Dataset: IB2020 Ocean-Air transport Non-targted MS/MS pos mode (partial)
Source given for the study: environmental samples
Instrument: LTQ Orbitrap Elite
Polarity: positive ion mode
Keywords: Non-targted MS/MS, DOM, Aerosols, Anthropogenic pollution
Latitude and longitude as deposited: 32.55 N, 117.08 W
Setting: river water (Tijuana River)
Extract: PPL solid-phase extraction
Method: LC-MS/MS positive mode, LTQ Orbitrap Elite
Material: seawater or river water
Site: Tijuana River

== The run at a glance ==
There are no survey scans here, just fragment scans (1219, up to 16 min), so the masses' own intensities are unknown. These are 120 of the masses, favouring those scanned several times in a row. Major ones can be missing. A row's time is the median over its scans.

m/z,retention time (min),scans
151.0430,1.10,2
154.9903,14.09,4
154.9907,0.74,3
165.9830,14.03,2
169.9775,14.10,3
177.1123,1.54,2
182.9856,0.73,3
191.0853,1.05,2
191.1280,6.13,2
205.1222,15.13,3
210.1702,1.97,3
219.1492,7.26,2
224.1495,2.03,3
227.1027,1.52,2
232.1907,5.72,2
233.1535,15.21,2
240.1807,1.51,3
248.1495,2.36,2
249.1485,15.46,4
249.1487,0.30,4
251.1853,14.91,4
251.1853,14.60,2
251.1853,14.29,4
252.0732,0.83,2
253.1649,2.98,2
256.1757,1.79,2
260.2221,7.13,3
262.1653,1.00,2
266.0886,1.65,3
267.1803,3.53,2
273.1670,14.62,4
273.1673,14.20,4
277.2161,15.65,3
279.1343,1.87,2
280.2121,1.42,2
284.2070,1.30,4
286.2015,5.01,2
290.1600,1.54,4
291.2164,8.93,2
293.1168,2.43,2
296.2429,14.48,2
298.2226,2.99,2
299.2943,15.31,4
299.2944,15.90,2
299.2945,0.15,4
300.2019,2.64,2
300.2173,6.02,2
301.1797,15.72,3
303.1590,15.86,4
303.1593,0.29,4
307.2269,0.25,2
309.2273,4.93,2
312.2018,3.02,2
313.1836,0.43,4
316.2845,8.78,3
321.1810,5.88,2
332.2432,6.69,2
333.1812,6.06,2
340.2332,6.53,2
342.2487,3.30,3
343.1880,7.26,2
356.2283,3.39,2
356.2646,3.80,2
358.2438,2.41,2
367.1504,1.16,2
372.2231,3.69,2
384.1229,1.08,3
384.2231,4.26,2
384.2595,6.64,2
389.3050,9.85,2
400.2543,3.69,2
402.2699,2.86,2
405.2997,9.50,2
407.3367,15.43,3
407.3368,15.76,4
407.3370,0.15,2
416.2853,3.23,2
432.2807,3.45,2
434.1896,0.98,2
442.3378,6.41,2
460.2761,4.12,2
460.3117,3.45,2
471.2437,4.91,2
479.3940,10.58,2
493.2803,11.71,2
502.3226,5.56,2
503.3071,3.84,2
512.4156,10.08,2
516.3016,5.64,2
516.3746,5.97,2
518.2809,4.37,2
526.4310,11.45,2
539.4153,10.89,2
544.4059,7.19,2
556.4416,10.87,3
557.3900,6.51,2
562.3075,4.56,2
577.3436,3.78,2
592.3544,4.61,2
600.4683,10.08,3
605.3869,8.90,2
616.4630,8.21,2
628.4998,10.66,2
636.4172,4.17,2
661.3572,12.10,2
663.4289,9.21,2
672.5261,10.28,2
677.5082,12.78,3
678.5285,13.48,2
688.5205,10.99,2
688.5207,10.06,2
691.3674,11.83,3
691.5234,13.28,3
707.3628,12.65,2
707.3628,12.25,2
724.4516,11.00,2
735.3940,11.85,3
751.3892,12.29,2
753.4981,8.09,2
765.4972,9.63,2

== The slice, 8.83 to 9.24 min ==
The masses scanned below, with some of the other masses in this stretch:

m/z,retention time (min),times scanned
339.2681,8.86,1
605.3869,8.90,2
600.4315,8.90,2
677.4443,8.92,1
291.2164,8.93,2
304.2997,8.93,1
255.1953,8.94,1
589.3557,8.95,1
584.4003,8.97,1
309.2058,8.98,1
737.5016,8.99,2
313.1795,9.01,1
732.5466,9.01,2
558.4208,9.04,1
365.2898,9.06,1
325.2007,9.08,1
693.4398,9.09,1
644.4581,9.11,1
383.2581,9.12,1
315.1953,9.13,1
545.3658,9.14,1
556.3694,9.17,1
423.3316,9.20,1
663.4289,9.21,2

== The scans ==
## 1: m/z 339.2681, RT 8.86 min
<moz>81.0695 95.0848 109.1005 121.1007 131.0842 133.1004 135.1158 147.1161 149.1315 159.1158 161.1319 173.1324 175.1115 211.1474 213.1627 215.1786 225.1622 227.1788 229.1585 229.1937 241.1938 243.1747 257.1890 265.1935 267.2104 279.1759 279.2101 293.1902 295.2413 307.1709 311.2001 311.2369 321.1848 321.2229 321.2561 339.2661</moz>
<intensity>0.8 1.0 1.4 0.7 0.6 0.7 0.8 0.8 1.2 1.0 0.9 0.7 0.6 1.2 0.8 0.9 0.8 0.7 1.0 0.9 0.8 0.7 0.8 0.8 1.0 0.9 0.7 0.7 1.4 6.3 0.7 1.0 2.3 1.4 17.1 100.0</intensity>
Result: Best ion formula, uncertain: C24H35O+.
Assigned peaks:
- 81.0695 C6H9+
- 95.0848 C7H11+
- 109.1005 C8H13+
- 121.1007 C9H13+
- 135.1158 C10H15+
- 147.1161 C11H15+
- 149.1315 C11H17+
- 159.1158 C12H15+
- 161.1319 C12H17+
- 211.1474 C16H19+
- 213.1627 C16H21+
- 215.1786 C16H23+
- 225.1622 C17H21+
- 227.1788 C17H23+
- 229.1585 C16H21O+
- 229.1937 C17H25+
- 241.1938 C18H25+
- 257.1890 C18H25O+
- 265.1935 C20H25+
- 267.2104 C20H27+
- 295.2413 C22H31+
- 321.2561 C24H33+
- 339.2661 C24H35O+ precursor
Structure candidates for C24H34O [M+H]+, most likely first:
- 0.10 C=C1CCCCC1=CC=C1CCCC2(C)C1CCC2C(C)C=CC=O
- 0.07 CC12CCC3C(CCC4CC(=C5C=CC=C5)CCC43C)C1CCC2O
- 0.07 CC12CCC(=O)C=C1CCC1C2=CCC2(C)C1CCC2(C)C1CCC1
- 0.76 not listed

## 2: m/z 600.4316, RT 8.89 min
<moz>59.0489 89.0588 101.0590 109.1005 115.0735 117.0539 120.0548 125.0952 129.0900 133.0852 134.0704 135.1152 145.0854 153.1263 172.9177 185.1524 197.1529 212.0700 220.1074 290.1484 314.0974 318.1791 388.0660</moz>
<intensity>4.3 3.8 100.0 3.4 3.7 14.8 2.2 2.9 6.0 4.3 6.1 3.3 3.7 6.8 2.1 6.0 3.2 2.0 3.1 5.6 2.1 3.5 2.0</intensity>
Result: C29H62NO11+; most likely C29H58O11 as [M+NH4]+. No structure assigned. A better scan would help confirm this.
Assigned peaks:
- 59.0489 C3H7O+
- 101.0590 C5H9O2+
- 117.0539 C5H9O3+
- 129.0900 C7H13O2+
- 153.1263 C10H17O+
- 185.1524 C11H21O2+

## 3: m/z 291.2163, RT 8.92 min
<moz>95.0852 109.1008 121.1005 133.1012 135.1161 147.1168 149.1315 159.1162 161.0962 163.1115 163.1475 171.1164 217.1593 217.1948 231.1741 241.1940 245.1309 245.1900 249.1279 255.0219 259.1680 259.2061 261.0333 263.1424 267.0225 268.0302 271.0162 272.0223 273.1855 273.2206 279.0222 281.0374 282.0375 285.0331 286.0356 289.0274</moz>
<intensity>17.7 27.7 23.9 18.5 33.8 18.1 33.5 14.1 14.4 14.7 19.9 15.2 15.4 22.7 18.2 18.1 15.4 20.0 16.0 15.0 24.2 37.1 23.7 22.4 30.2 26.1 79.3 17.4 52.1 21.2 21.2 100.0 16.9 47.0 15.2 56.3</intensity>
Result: Formula: undetermined. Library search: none.

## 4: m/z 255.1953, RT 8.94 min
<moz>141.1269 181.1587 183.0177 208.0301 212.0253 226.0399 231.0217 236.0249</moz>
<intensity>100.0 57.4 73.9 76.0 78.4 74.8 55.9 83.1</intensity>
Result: The ion is C15H27O3+. A better scan would help confirm this.

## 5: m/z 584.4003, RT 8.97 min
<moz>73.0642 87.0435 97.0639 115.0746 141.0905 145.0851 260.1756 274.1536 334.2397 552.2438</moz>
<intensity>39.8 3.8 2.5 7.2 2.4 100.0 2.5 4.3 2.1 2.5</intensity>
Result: Low-mass fragments fit 145.0851 C7H13O3+, 115.0746 C6H11O2+, 73.0642 C4H9O+. Formula: undetermined. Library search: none.

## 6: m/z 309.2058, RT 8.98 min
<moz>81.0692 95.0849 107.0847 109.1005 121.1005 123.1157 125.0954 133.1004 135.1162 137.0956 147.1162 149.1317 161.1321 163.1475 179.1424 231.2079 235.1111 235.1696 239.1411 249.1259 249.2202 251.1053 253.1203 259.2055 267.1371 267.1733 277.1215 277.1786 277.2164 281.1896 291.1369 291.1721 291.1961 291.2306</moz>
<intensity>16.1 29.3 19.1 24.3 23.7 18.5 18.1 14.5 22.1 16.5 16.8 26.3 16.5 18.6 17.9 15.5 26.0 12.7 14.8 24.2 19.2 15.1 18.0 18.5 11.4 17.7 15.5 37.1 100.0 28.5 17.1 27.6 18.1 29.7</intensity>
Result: The ion is C18H29O4+.

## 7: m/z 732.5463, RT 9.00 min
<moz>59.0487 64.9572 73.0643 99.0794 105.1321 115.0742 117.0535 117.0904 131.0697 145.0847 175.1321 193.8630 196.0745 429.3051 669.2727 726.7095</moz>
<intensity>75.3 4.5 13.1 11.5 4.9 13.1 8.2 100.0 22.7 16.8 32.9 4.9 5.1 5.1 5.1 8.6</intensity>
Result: Likely PPG (12), CC(O)COC(C)COC(C)COC(C)COC(C)COC(C)COC(C)COC(C)COC(C)COC(C)COC(C)COC(C)CO (C36H74O13, [M+NH4]+). Likely class: Organooxygen compounds.
Assigned peaks:
- 59.0487 C3H7O+
- 73.0643 C4H9O+
- 99.0794 C6H11O+
- 115.0742 C6H11O2+
- 117.0535 C5H9O3+
- 117.0904 C6H13O2+
- 131.0697 C6H11O3+
- 145.0847 C7H13O3+
- 175.1321 C9H19O3+
- 196.0745 C13H10NO+
Structure candidates for C36H74O13 [M+NH4]+, most likely first:
- 0.90 PPG (12), CC(O)COC(C)COC(C)COC(C)COC(C)COC(C)COC(C)COC(C)COC(C)COC(C)COC(C)COC(C)CO
- 0.10 not listed

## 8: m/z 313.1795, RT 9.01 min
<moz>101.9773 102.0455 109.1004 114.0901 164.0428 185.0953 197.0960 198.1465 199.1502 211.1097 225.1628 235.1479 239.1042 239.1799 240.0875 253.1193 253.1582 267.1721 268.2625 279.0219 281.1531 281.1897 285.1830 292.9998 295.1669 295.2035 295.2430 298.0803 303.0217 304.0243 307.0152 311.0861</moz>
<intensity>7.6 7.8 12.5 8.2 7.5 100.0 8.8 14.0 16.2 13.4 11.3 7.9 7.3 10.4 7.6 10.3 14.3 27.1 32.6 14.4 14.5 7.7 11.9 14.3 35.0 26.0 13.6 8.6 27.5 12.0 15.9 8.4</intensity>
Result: The ion is C20H25O3+.
Assigned peaks:
- 109.1004 C8H13+
- 185.0953 C13H13O+
- 197.0960 C14H13O+
- 225.1628 C17H21+
- 235.1479 C18H19+
- 253.1582 C18H21O+
- 267.1721 C19H23O+
- 281.1531 C19H21O2+
- 285.1830 C19H25O2+
- 295.1669 C20H23O2+

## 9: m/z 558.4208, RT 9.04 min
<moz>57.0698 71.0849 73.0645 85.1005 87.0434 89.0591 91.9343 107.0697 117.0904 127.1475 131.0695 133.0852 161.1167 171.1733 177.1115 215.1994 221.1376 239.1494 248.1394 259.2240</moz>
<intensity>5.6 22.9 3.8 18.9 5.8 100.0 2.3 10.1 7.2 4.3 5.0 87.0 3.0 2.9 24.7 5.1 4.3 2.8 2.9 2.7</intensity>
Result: Tentatively CCCCCCCCCOCCOCCOCCOCCOCCOCCOCCOCCOCCO (C27H56O10, [M+NH4]+).
Assigned peaks:
- 57.0698 C4H9+
- 71.0849 C5H11+
- 85.1005 C6H13+
- 87.0434 C4H7O2+
- 89.0591 C4H9O2+
- 107.0697 C4H11O3+
- 117.0904 C6H13O2+
- 127.1475 C9H19+
- 131.0695 C6H11O3+
- 177.1115 C8H17O4+
- 215.1994 C13H27O2+
- 221.1376 C10H21O5+
Structure candidates for C27H56O10 [M+NH4]+, most likely first:
- 0.53 CCCCCCCCCOCCOCCOCCOCCOCCOCCOCCOCCOCCO
- 0.47 not listed

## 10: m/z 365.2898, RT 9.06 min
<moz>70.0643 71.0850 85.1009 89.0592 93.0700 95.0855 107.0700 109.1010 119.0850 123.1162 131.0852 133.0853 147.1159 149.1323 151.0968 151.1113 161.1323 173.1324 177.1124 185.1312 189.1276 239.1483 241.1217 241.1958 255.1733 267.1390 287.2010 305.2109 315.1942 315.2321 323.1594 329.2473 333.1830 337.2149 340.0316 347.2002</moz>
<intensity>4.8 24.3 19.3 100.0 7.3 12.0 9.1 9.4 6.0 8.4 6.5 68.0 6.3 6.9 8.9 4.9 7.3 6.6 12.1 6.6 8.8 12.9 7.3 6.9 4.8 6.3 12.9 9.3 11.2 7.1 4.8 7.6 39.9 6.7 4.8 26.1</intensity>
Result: Low-mass fragments fit 161.1323 C12H17+, 151.0968 C7H11N4+, 149.1323 C11H17+, 147.1159 C11H15+, 131.0852 C10H11+, 123.1162 C9H15+, 119.0850 C9H11+, 109.1010 C8H13+, 107.0700 C4H11O3+, 95.0855 C7H11+, 93.0700 C7H9+, 89.0592 C4H9O2+, 85.1009 C6H13+, 71.0850 C5H11+. Often a marker: 89.0592 (polyethylene glycol unit); isomers are possible. Formula: undetermined. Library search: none.

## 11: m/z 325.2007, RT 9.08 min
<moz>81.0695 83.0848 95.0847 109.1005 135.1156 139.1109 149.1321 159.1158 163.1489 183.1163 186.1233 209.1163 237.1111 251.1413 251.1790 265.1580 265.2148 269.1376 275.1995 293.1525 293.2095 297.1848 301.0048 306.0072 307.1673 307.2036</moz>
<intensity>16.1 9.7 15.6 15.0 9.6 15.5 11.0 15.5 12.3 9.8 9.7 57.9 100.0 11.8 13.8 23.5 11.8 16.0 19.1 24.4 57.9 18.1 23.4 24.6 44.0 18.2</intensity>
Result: Best ion formula, uncertain: C18H29O5+. A better scan would help confirm this.

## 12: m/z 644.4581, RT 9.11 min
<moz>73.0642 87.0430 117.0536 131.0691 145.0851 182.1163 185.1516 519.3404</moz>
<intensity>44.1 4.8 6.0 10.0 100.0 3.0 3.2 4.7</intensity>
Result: C31H66NO12+; most likely C31H62O12 as [M+NH4]+. No structure assigned.
Assigned peaks:
- 73.0642 C4H9O+
- 87.0430 C4H7O2+
- 117.0536 C5H9O3+
- 131.0691 C6H11O3+
- 145.0851 C7H13O3+

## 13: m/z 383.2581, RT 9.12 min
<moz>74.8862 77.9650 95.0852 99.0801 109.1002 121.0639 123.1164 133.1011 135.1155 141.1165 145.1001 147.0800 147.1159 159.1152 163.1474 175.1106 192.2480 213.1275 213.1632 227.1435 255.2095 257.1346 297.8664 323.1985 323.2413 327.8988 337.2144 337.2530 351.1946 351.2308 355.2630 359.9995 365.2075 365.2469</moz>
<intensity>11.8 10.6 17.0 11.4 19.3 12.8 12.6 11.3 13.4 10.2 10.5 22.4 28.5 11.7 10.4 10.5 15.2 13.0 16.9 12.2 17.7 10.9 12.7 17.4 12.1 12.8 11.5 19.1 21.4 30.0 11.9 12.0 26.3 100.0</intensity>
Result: The ion is C25H35O3+.
Assigned peaks:
- 95.0852 C7H11+
- 99.0801 C6H11O+
- 109.1002 C8H13+
- 121.0639 C8H9O+
- 123.1164 C9H15+
- 135.1155 C10H15+
- 145.1001 C11H13+
- 147.0800 C10H11O+
- 147.1159 C11H15+
- 159.1152 C12H15+
- 163.1474 C12H19+
- 175.1106 C12H15O+
- 213.1632 C16H21+
- 255.2095 C19H27+
- 323.1985 C22H27O2+
- 337.2144 C23H29O2+
- 351.2308 C24H31O2+
- 365.2469 C25H33O2+

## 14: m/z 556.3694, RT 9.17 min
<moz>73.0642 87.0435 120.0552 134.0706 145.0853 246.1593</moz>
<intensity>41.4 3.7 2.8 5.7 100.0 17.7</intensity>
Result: Best ion formula, uncertain: C26H54NO11+. A better scan would help confirm this.
Assigned peaks:
- 73.0642 C4H9O+
- 145.0853 C7H13O3+
- 246.1593 C16H22O2+•

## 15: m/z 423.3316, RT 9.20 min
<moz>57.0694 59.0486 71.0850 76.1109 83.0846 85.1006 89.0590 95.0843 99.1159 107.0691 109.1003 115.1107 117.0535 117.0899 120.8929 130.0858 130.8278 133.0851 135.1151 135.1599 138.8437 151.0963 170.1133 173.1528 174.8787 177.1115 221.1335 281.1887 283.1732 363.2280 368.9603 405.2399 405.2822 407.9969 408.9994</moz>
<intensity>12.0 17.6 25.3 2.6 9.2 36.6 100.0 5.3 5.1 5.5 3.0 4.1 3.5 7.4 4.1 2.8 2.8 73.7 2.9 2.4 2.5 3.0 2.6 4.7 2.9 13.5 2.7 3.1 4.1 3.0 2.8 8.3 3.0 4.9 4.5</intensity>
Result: [M+H]+ of C22H46O7; a weak lead is CCCCCCCCCCOCCOCCOCCOCCOCCOCCO or something close to it. Likely class: Organooxygen compounds.
Assigned peaks:
- 57.0694 C4H9+
- 59.0486 C3H7O+
- 71.0850 C5H11+
- 83.0846 C6H11+
- 85.1006 C6H13+
- 89.0590 C4H9O2+
- 95.0843 C7H11+
- 99.1159 C7H15+
- 107.0691 C4H11O3+
- 115.1107 C7H15O+
- 117.0899 C6H13O2+
- 173.1528 C10H21O2+
- 177.1115 C8H17O4+
- 283.1732 C12H27O7+

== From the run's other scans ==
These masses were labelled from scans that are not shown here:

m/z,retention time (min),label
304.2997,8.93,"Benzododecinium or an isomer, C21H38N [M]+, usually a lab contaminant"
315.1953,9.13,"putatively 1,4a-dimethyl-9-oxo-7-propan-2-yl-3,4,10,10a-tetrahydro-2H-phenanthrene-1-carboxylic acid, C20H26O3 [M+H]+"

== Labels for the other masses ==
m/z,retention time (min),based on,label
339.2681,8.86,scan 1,tentatively C24H35O+
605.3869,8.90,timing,probably [M+Na]+ of the molecule that gives 600.4315 (C29H58O11)
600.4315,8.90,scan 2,probably C29H58O11 [M+NH4]+
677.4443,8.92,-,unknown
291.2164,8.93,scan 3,unknown
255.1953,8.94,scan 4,probably C15H27O3+
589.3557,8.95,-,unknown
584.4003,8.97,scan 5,unknown
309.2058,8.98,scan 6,probably C18H29O4+
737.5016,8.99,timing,"probably [M+Na]+ of the molecule that gives 732.5466 (likely PPG (12)), usually a lab contaminant"
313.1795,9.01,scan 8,C20H25O3+
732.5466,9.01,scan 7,"likely PPG (12), C36H74O13 [M+NH4]+, usually a lab contaminant"
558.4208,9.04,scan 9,"tentatively CCCCCCCCCOCCOCCOCCOCCOCCOCCOCCOCCOCCO, C27H56O10 [M+NH4]+, usually a lab contaminant"
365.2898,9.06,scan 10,unknown
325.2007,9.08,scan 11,tentatively C18H29O5+
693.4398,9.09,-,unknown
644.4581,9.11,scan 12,probably C31H62O12 [M+NH4]+
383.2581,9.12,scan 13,C25H35O3+
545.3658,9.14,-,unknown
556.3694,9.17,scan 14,tentatively C26H54NO11+
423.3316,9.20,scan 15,"tentatively CCCCCCCCCCOCCOCCOCCOCCOCCOCCO or an isomer, C22H46O7 [M+H]+, usually a lab contaminant"
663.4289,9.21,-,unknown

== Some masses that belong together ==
- At 8.90 min, 2 masses probably come from one molecule, C29H58O11: 600.4315 [M+NH4]+ and 605.3869 [M+Na]+.
- At 9.01 min, 2 masses probably come from one molecule, likely PPG (12) (C36H74O13), usually a lab contaminant: 732.5466 [M+NH4]+ and 737.5016 [M+Na]+.